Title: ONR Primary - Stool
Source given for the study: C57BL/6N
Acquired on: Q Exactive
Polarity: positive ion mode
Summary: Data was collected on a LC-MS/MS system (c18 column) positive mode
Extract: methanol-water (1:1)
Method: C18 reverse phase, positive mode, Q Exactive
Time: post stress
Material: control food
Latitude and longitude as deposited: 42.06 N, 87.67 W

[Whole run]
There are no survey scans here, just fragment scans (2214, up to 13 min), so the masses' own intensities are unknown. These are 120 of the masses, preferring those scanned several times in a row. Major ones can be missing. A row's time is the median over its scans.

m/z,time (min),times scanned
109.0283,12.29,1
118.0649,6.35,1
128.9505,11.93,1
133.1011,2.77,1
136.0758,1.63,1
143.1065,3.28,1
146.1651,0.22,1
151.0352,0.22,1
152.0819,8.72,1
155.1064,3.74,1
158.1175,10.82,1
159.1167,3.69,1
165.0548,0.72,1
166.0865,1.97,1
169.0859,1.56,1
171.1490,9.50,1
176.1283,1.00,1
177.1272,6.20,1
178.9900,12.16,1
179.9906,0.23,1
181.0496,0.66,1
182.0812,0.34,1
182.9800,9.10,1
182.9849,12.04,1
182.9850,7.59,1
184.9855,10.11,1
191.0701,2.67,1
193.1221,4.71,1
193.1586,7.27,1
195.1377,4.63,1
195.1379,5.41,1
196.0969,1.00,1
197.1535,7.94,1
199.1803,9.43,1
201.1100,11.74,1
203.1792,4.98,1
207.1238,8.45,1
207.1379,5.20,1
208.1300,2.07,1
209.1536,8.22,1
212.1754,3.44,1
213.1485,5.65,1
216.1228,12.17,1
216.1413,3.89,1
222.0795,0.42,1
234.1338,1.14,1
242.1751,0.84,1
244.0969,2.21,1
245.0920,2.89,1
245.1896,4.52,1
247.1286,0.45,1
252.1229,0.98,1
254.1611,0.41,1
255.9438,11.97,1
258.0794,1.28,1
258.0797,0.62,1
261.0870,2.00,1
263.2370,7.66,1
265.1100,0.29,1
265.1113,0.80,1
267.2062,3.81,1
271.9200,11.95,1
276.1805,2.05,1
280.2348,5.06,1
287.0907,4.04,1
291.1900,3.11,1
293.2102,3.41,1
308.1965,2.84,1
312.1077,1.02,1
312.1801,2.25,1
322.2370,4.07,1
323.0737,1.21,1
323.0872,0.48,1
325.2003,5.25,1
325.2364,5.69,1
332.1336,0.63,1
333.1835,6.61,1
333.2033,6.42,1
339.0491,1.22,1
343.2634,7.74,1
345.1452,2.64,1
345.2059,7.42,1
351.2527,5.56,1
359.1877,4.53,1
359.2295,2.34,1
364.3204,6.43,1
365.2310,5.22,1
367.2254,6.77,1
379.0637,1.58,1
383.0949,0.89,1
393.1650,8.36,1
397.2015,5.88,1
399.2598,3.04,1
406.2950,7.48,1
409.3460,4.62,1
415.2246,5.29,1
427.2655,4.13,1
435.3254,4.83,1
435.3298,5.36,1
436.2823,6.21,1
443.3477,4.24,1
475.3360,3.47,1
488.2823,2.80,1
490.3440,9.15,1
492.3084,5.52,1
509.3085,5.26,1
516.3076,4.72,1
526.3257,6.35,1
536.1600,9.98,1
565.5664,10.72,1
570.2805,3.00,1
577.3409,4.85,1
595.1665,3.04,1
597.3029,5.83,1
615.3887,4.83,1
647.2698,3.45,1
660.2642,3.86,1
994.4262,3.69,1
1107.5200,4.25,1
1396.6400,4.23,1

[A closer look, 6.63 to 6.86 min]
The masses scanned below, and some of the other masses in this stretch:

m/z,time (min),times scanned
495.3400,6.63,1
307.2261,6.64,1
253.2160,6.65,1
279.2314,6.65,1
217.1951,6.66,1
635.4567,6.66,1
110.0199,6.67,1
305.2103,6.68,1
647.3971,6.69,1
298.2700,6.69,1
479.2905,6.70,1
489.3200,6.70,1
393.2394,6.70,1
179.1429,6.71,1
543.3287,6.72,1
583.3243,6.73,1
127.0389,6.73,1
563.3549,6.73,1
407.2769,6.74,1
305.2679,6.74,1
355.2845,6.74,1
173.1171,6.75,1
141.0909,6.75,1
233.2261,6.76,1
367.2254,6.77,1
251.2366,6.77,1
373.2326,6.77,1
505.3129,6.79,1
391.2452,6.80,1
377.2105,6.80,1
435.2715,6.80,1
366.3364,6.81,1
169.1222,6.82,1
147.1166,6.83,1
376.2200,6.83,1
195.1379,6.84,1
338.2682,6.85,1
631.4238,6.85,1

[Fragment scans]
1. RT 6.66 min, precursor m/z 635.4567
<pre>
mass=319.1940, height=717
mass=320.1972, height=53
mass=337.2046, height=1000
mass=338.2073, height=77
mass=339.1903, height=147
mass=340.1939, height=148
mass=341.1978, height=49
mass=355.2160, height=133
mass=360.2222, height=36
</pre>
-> Tentative composition C33H64NO10+. What was isolated is the M+1 isotope of that ion. (p = 0.84)

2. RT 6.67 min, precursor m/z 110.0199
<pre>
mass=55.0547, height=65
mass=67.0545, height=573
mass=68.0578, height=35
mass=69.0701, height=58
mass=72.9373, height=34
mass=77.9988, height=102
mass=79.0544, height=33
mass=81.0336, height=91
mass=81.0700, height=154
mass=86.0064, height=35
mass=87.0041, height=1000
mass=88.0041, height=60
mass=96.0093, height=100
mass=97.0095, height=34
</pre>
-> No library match. No formula scored well.

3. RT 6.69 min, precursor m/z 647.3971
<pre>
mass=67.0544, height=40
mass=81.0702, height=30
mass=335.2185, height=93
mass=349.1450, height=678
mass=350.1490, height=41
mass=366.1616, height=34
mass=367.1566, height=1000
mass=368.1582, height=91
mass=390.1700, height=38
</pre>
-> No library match. No formula scored well.

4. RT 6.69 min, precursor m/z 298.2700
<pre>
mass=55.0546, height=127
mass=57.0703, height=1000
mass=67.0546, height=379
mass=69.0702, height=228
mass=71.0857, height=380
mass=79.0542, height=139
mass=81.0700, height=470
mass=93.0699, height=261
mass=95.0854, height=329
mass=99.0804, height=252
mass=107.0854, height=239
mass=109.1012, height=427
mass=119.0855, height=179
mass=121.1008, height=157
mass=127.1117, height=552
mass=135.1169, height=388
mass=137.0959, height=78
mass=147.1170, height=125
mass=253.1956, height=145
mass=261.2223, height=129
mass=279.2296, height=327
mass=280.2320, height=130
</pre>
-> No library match. No formula scored well. By mass alone: 95.0854 C7H11+, 93.0699 C7H9+, 81.0700 C6H9+, 79.0542 C6H7+, 71.0857 C5H11+, 69.0702 C5H9+, 67.0546 C5H7+, 57.0703 C4H9+, 55.0546 C4H7+.

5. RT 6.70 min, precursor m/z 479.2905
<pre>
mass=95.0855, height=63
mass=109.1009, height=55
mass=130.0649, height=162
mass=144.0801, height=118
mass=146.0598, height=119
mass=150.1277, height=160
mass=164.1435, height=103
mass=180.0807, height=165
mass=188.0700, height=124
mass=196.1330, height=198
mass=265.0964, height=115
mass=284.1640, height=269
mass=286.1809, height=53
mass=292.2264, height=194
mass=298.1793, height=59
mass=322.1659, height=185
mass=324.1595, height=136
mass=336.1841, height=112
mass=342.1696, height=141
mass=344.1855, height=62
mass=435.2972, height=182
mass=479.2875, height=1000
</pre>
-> Tentative composition C29H39N2O4+. (p = 0.78).
Peak formulas, by exact mass:
- 95.0855 C7H11+
- 109.1009 C8H13+
- 130.0649 C9H8N+
- 144.0801 C10H10N+
- 146.0598 C9H8NO+
- 150.1277 C10H16N+
- 164.1435 C11H18N+
- 180.0807 C13H10N+
- 188.0700 C11H10NO2+
- 196.1330 C11H18NO2+
- 265.0964 C16H13N2O2+
- 284.1640 C18H22NO2+ (C11H17NO2 lost)
- 286.1809 C18H24NO2+ (C11H15NO2 lost)
- 292.2264 C18H30NO2+ (C11H9NO2 lost)
- 298.1793 C19H24NO2+ (C10H15NO2 lost)
- 324.1595 C20H22NO3+ (C9H17NO lost)
- 336.1841 C21H24N2O2+•
- 342.1696 C20H24NO4+ (C9H15N lost)
- 344.1855 C20H26NO4+ (C9H13N lost)
- 479.2875 C29H39N2O4+ (precursor)

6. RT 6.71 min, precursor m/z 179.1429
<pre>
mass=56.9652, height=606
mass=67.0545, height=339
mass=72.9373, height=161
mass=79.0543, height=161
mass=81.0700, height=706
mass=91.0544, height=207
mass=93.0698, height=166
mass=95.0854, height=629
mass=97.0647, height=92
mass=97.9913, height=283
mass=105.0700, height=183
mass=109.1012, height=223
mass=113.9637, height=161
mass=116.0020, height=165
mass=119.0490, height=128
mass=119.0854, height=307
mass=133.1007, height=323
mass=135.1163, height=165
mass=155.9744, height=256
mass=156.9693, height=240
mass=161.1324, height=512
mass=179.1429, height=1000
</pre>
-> Ion C12H19O+, likely [M+H]+ of C12H18O; structure open. (p = 0.70).
Structure candidates for C12H18O [M+H]+, most likely first:
- 2-cyclohexylidenecyclohexan-1-one, O=C1CCCCC1=C1CCCCC1: 0.34
- dodeca-2,4,6-trienal, CCCCCC=CC=CC=CC=O: 0.05
- not listed: 0.61
Peak formulas, by exact mass:
- 67.0545 C5H7+ (C7H12O lost)
- 79.0543 C6H7+ (C6H12O lost)
- 81.0700 C6H9+ (C6H10O lost)
- 91.0544 C7H7+ (C5H12O lost)
- 93.0698 C7H9+ (C5H10O lost)
- 95.0854 C7H11+ (C5H8O lost)
- 97.0647 C6H9O+ (C6H10 lost)
- 105.0700 C8H9+ (C4H10O lost)
- 109.1012 C8H13+ (C4H6O lost)
- 119.0854 C9H11+ (C3H8O lost)
- 133.1007 C10H13+ (C2H6O lost)
- 135.1163 C10H15+ (C2H4O lost)
- 161.1324 C12H17+ (H2O lost)
- 179.1429 C12H19O+ (precursor)

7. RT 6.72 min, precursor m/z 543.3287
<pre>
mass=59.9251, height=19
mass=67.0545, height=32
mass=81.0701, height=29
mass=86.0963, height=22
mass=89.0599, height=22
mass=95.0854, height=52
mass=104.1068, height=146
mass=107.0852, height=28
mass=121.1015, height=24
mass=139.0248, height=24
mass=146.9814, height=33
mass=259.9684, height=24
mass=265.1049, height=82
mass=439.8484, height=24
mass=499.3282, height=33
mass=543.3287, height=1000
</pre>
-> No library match. No formula scored well. By mass alone: 121.1015 C9H13+, 107.0852 C8H11+, 104.1068 C5H14NO+, 95.0854 C7H11+, 89.0599 C4H9O2+, 86.0963 C5H12N+, 81.0701 C6H9+, 67.0545 C5H7+.

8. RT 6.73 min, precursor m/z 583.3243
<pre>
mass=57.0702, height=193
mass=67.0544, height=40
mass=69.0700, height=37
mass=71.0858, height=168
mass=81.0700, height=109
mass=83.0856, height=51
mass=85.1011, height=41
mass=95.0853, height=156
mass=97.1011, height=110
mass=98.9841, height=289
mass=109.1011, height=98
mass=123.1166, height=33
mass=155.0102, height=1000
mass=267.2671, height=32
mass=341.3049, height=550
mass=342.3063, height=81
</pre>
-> Likely the lipid LPI 18:0 (C27H53O12P, [M+H-H2O]+). (p = 0.81).
Peak formulas, by exact mass:
- 57.0702 C4H9+
- 67.0544 C5H7+
- 71.0858 C5H11+
- 81.0700 C6H9+
- 83.0856 C6H11+
- 85.1011 C6H13+
- 95.0853 C7H11+
- 97.1011 C7H13+
- 98.9841 H4O4P+
- 109.1011 C8H13+
- 155.0102 C3H8O5P+
- 341.3049 C21H41O3+

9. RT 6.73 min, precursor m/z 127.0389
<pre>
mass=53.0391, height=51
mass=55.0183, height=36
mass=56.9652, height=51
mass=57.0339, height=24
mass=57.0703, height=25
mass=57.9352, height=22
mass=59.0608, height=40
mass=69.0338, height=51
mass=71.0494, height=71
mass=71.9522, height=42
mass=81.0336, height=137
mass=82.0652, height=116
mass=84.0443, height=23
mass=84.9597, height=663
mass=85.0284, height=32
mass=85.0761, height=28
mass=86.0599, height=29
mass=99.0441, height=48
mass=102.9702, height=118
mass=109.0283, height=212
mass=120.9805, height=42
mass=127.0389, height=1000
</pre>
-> Tentative composition C6H7O3+.

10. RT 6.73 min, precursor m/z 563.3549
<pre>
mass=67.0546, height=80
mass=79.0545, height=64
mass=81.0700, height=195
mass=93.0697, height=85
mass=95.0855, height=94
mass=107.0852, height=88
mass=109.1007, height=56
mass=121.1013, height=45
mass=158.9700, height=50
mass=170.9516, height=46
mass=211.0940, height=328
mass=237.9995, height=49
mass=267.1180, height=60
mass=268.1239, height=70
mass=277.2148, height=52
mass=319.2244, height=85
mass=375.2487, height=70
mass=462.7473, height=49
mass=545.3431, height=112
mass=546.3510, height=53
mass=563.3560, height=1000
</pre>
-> Tentative composition C30H52NaO8+. (p = 0.74).
Peak formulas, by exact mass:
- 67.0546 C5H7+
- 79.0545 C6H7+
- 81.0700 C6H9+
- 93.0697 C7H9+
- 95.0855 C7H11+
- 107.0852 C8H11+
- 109.1007 C8H13+
- 121.1013 C9H13+
- 211.0940 C9H16NaO4+
- 319.2244 C18H32NaO3+
- 375.2487 C21H36NaO4+ (C9H16O4 lost)
- 545.3431 C30H50NaO7+ (H2O lost)
- 546.3510 C30H51NaO7+•
- 563.3560 C30H52NaO8+ (precursor)

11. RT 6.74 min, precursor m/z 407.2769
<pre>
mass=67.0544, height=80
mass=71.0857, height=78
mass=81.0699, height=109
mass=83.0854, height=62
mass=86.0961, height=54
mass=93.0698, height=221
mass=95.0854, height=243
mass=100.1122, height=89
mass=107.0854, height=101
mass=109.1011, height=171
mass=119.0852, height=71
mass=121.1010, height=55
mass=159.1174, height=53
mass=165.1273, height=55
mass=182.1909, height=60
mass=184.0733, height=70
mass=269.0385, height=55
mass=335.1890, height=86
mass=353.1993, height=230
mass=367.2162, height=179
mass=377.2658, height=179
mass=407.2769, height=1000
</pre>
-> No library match. No formula scored well. Precursor loses CH2O to 377.2658. By mass alone: 165.1273 C11H17O+, 159.1174 C12H15+, 121.1010 C9H13+, 119.0852 C9H11+, 109.1011 C8H13+, 107.0854 C8H11+, 100.1122 C6H14N+, 95.0854 C7H11+, 93.0698 C7H9+, 86.0961 C5H12N+, 83.0854 C6H11+, 81.0699 C6H9+, 71.0857 C5H11+, 67.0544 C5H7+.

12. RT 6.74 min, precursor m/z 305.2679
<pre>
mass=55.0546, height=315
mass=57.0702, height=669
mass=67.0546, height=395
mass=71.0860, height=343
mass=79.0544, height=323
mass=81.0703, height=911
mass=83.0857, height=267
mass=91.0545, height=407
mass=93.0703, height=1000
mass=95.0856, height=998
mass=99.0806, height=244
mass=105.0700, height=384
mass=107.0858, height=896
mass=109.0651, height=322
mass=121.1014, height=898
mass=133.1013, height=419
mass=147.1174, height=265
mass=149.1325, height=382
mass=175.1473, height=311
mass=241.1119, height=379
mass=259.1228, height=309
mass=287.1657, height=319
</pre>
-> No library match. Ranked ion formulas (unconfirmed): C17H37O4+, score 0.73. The first would be C17H36O4 as [M+H]+. If C17H37O4+: peaks explained: 149.1325 C11H17+, 147.1174 C11H15+, 133.1013 C10H13+, 121.1014 C9H13+, 109.0651 C7H9O+, 107.0858 C8H11+, 105.0700 C8H9+, 99.0806 C6H11O+, 95.0856 C7H11+, 93.0703 C7H9+, 91.0545 C7H7+, 83.0857 C6H11+, 81.0703 C6H9+, 79.0544 C6H7+, 71.0860 C5H11+, 67.0546 C5H7+, 57.0702 C4H9+, 55.0546 C4H7+.

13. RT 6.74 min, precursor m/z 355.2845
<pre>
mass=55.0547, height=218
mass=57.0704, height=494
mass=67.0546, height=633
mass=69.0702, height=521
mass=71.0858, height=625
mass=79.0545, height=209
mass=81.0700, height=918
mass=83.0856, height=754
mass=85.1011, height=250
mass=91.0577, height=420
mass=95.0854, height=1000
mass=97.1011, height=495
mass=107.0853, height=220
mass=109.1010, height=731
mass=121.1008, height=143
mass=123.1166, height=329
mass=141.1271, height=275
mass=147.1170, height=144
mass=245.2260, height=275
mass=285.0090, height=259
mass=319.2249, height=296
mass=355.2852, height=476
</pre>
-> The ion is C21H39O4+. (p = 1.00).
Peak formulas, by exact mass:
- 55.0547 C4H7+
- 57.0704 C4H9+
- 67.0546 C5H7+
- 69.0702 C5H9+
- 71.0858 C5H11+
- 79.0545 C6H7+
- 81.0700 C6H9+
- 83.0856 C6H11+
- 85.1011 C6H13+
- 95.0854 C7H11+
- 97.1011 C7H13+
- 107.0853 C8H11+
- 109.1010 C8H13+
- 121.1008 C9H13+
- 123.1166 C9H15+
- 141.1271 C9H17O+
- 147.1170 C11H15+
- 245.2260 C18H29+
- 355.2852 C21H39O4+ (precursor)

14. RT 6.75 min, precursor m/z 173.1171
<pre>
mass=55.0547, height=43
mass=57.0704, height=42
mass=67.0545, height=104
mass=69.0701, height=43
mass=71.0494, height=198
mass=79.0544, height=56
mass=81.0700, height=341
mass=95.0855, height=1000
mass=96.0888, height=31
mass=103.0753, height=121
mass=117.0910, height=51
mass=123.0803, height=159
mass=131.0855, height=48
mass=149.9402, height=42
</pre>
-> Ion C9H17O3+, likely [M+H]+ of C9H16O3; structure open. (p = 0.87).
Peak formulas, by exact mass:
- 55.0547 C4H7+ (C5H10O3 lost)
- 57.0704 C4H9+ (C5H8O3 lost)
- 67.0545 C5H7+ (C4H10O3 lost)
- 69.0701 C5H9+ (C4H8O3 lost)
- 71.0494 C4H7O+ (C5H10O2 lost)
- 79.0544 C6H7+
- 81.0700 C6H9+ (C3H8O3 lost)
- 95.0855 C7H11+ (C2H6O3 lost)
- 103.0753 C5H11O2+ (C4H6O lost)
- 117.0910 C6H13O2+ (C3H4O lost)
- 123.0803 C8H11O+

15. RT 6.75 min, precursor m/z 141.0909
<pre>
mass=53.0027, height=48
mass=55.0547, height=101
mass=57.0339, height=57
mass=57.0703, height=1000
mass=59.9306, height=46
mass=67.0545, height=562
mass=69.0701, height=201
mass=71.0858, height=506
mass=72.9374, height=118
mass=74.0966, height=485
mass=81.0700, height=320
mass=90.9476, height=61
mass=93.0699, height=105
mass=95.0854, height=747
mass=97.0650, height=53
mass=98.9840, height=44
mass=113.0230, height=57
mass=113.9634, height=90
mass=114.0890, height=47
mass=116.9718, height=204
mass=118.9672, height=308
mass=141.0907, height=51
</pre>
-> Ion C8H13O2+, likely [M+H]+ of C8H12O2; structure open. (p = 0.94).
Peak formulas, by exact mass:
- 53.0027 C3HO+ (C5H12O lost)
- 55.0547 C4H7+ (C4H6O2 lost)
- 57.0339 C3H5O+ (C5H8O lost)
- 57.0703 C4H9+ (C4H4O2 lost)
- 67.0545 C5H7+ (C3H6O2 lost)
- 69.0701 C5H9+ (C3H4O2 lost)
- 71.0858 C5H11+ (C3H2O2 lost)
- 81.0700 C6H9+ (C2H4O2 lost)
- 93.0699 C7H9+ (CH4O2 lost)
- 95.0854 C7H11+ (CH2O2 lost)
- 97.0650 C6H9O+ (C2H4O lost)
- 141.0907 C8H13O2+ (precursor)

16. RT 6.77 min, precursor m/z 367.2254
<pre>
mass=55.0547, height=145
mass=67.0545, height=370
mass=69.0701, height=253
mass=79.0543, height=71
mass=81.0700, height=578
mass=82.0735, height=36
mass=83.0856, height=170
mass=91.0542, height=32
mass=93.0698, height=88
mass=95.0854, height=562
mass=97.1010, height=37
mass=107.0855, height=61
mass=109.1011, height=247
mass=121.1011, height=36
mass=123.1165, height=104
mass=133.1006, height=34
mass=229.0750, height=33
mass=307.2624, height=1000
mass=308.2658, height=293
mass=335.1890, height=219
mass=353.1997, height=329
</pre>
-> Tentative composition C17H36O6P+. The call may need more than this one scan. (p = 0.68).
Peak formulas, by exact mass:
- 55.0547 C4H7+
- 67.0545 C5H7+
- 69.0701 C5H9+
- 79.0543 C6H7+
- 81.0700 C6H9+
- 83.0856 C6H11+
- 93.0698 C7H9+
- 95.0854 C7H11+
- 107.0855 C8H11+
- 109.1011 C8H13+
- 123.1165 C9H15+

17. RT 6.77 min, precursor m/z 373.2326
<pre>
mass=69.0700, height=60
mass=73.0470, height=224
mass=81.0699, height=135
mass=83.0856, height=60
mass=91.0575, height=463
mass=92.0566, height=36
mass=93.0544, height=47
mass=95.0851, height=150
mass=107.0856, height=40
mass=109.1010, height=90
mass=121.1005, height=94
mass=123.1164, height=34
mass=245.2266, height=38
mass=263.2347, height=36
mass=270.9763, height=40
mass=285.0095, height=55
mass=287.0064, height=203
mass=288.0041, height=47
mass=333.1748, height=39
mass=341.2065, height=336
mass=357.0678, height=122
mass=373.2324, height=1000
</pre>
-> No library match. No formula scored well. Precursor loses CH4O to 341.2065. By mass alone: 123.1164 C9H15+, 121.1005 C9H13+, 109.1010 C8H13+, 107.0856 C8H11+, 95.0851 C7H11+, 93.0544 C3H9O3+, 83.0856 C6H11+, 81.0699 C6H9+, 69.0700 C5H9+.

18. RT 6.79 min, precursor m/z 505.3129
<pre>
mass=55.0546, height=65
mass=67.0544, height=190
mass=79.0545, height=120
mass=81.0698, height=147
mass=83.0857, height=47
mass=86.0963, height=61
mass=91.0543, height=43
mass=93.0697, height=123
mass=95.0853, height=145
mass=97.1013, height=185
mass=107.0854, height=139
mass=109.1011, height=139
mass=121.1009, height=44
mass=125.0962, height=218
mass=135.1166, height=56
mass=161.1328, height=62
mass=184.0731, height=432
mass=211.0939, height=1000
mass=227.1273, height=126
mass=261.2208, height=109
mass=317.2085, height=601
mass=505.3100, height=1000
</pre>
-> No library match. No formula scored well. By mass alone: 161.1328 C12H17+, 135.1166 C10H15+, 125.0962 C8H13O+, 109.1011 C8H13+, 107.0854 C8H11+, 97.1013 C7H13+, 95.0853 C7H11+, 93.0697 C7H9+, 86.0963 C5H12N+, 81.0698 C6H9+, 79.0545 C6H7+, 67.0544 C5H7+, 55.0546 C4H7+.

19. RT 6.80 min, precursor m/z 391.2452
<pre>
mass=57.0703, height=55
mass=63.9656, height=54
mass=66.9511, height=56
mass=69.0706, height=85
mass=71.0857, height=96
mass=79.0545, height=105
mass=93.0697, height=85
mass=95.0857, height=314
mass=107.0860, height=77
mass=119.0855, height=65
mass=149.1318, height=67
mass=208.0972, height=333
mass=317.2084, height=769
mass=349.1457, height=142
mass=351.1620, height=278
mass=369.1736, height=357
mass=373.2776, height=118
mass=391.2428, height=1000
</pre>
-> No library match. No formula scored well. By mass alone: 149.1318 C11H17+, 119.0855 C9H11+, 107.0860 C8H11+, 95.0857 C7H11+, 93.0697 C7H9+, 79.0545 C6H7+, 71.0857 C5H11+, 69.0706 C5H9+, 57.0703 C4H9+.

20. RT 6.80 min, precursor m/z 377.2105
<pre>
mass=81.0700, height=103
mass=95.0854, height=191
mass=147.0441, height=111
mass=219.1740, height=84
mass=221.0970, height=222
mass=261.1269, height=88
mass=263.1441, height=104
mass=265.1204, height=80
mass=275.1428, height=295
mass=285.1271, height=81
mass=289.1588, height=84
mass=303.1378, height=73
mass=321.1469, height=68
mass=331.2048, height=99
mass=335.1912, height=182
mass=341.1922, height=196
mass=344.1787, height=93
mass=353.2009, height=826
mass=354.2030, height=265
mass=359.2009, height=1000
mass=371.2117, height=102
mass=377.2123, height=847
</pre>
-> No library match. No formula scored well. Precursor loses H2O to 359.2009. By mass alone: 95.0854 C7H11+, 81.0700 C6H9+.

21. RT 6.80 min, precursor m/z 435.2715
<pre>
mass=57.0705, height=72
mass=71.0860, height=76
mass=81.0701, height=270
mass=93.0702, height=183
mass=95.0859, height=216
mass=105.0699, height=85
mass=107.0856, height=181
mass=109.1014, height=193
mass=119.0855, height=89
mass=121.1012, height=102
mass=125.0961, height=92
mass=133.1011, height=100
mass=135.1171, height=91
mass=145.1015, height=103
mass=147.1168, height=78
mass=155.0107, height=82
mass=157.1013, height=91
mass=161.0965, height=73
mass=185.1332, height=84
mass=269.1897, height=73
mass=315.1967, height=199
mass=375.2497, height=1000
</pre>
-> Tentative composition C23H40NaO6+. (p = 0.51).
Peak formulas, by exact mass:
- 57.0705 C4H9+
- 71.0860 C5H11+
- 81.0701 C6H9+
- 93.0702 C7H9+
- 95.0859 C7H11+
- 105.0699 C8H9+
- 107.0856 C8H11+
- 109.1014 C8H13+
- 119.0855 C9H11+
- 121.1012 C9H13+
- 125.0961 C8H13O+
- 133.1011 C10H13+
- 135.1171 C10H15+
- 145.1015 C11H13+
- 147.1168 C11H15+
- 157.1013 C12H13+
- 161.0965 C11H13O+
- 185.1332 C14H17+
- 315.1967 C20H27O3+
- 375.2497 C21H36NaO4+ (C2H4O2 lost)

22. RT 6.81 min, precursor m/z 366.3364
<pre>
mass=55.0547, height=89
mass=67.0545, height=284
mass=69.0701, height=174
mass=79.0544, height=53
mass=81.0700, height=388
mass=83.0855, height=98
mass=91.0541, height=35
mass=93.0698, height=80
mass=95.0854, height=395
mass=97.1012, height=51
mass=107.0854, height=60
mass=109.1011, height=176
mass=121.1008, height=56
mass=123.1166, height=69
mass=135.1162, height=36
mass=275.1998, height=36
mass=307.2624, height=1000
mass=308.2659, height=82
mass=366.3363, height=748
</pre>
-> A weak lead: FA 18:2 ester of choline, C23H44NO2, [M]+. (p = 0.65).
Peak formulas, by exact mass:
- 55.0547 C4H7+
- 67.0545 C5H7+
- 69.0701 C5H9+
- 79.0544 C6H7+
- 81.0700 C6H9+
- 83.0855 C6H11+
- 93.0698 C7H9+
- 95.0854 C7H11+
- 97.1012 C7H13+
- 107.0854 C8H11+
- 109.1011 C8H13+
- 121.1008 C9H13+
- 123.1166 C9H15+
- 307.2624 C20H35O2+ (C3H9N lost)
- 366.3363 C23H44NO2+ (precursor)

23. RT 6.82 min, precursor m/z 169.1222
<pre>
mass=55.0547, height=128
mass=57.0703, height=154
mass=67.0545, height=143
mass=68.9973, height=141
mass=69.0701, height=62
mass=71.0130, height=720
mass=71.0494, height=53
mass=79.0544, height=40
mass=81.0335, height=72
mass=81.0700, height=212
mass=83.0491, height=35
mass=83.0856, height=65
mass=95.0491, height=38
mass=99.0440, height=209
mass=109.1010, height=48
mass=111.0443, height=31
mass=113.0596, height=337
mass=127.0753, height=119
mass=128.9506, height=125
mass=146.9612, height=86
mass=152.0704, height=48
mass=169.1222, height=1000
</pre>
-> The ion is C10H17O2+. (p = 1.00).
Peak formulas, by exact mass:
- 55.0547 C4H7+ (C6H10O2 lost)
- 57.0703 C4H9+ (C6H8O2 lost)
- 67.0545 C5H7+ (C5H10O2 lost)
- 68.9973 C3HO2+ (C7H16 lost)
- 69.0701 C5H9+ (C5H8O2 lost)
- 71.0130 C3H3O2+ (C7H14 lost)
- 71.0494 C4H7O+ (C6H10O lost)
- 79.0544 C6H7+ (C4H10O2 lost)
- 81.0335 C5H5O+ (C5H12O lost)
- 81.0700 C6H9+ (C4H8O2 lost)
- 83.0491 C5H7O+ (C5H10O lost)
- 83.0856 C6H11+ (C4H6O2 lost)
- 95.0491 C6H7O+ (C4H10O lost)
- 99.0440 C5H7O2+ (C5H10 lost)
- 109.1010 C8H13+ (C2H4O2 lost)
- 111.0443 C6H7O2+ (C4H10 lost)
- 113.0596 C6H9O2+ (C4H8 lost)
- 127.0753 C7H11O2+ (C3H6 lost)
- 169.1222 C10H17O2+ (precursor)

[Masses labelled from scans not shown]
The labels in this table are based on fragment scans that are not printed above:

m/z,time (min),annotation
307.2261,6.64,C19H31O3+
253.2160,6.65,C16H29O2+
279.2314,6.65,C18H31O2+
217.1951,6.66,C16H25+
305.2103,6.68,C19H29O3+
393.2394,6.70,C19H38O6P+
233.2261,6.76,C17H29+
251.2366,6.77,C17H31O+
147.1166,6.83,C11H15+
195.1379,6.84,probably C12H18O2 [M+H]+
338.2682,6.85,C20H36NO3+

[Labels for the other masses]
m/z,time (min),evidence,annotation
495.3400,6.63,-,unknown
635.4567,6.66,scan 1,perhaps an isotope peak of C33H64NO10+
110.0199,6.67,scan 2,unknown
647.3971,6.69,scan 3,unknown
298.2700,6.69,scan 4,unknown
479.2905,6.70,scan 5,tentatively C29H39N2O4+
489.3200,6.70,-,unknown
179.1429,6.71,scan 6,probably C12H18O [M+H]+
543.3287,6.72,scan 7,unknown
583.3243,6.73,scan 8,"likely LPI 18:0, C27H53O12P [M+H-H2O]+"
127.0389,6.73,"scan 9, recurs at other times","tentatively C6H7O3+ (perhaps background, or a peak's tail)"
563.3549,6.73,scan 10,tentatively C30H52NaO8+
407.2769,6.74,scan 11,unknown
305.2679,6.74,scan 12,unknown
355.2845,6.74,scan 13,C21H39O4+
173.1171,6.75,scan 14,probably C9H16O3 [M+H]+
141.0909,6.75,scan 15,probably C8H12O2 [M+H]+
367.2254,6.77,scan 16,tentatively C17H36O6P+
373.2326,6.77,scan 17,unknown
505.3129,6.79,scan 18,unknown
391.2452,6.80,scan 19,unknown
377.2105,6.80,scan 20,unknown
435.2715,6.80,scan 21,tentatively C23H40NaO6+
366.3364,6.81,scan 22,"tentatively FA 18:2 ester of choline, C23H44NO2 [M]+"
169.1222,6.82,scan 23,C10H17O2+
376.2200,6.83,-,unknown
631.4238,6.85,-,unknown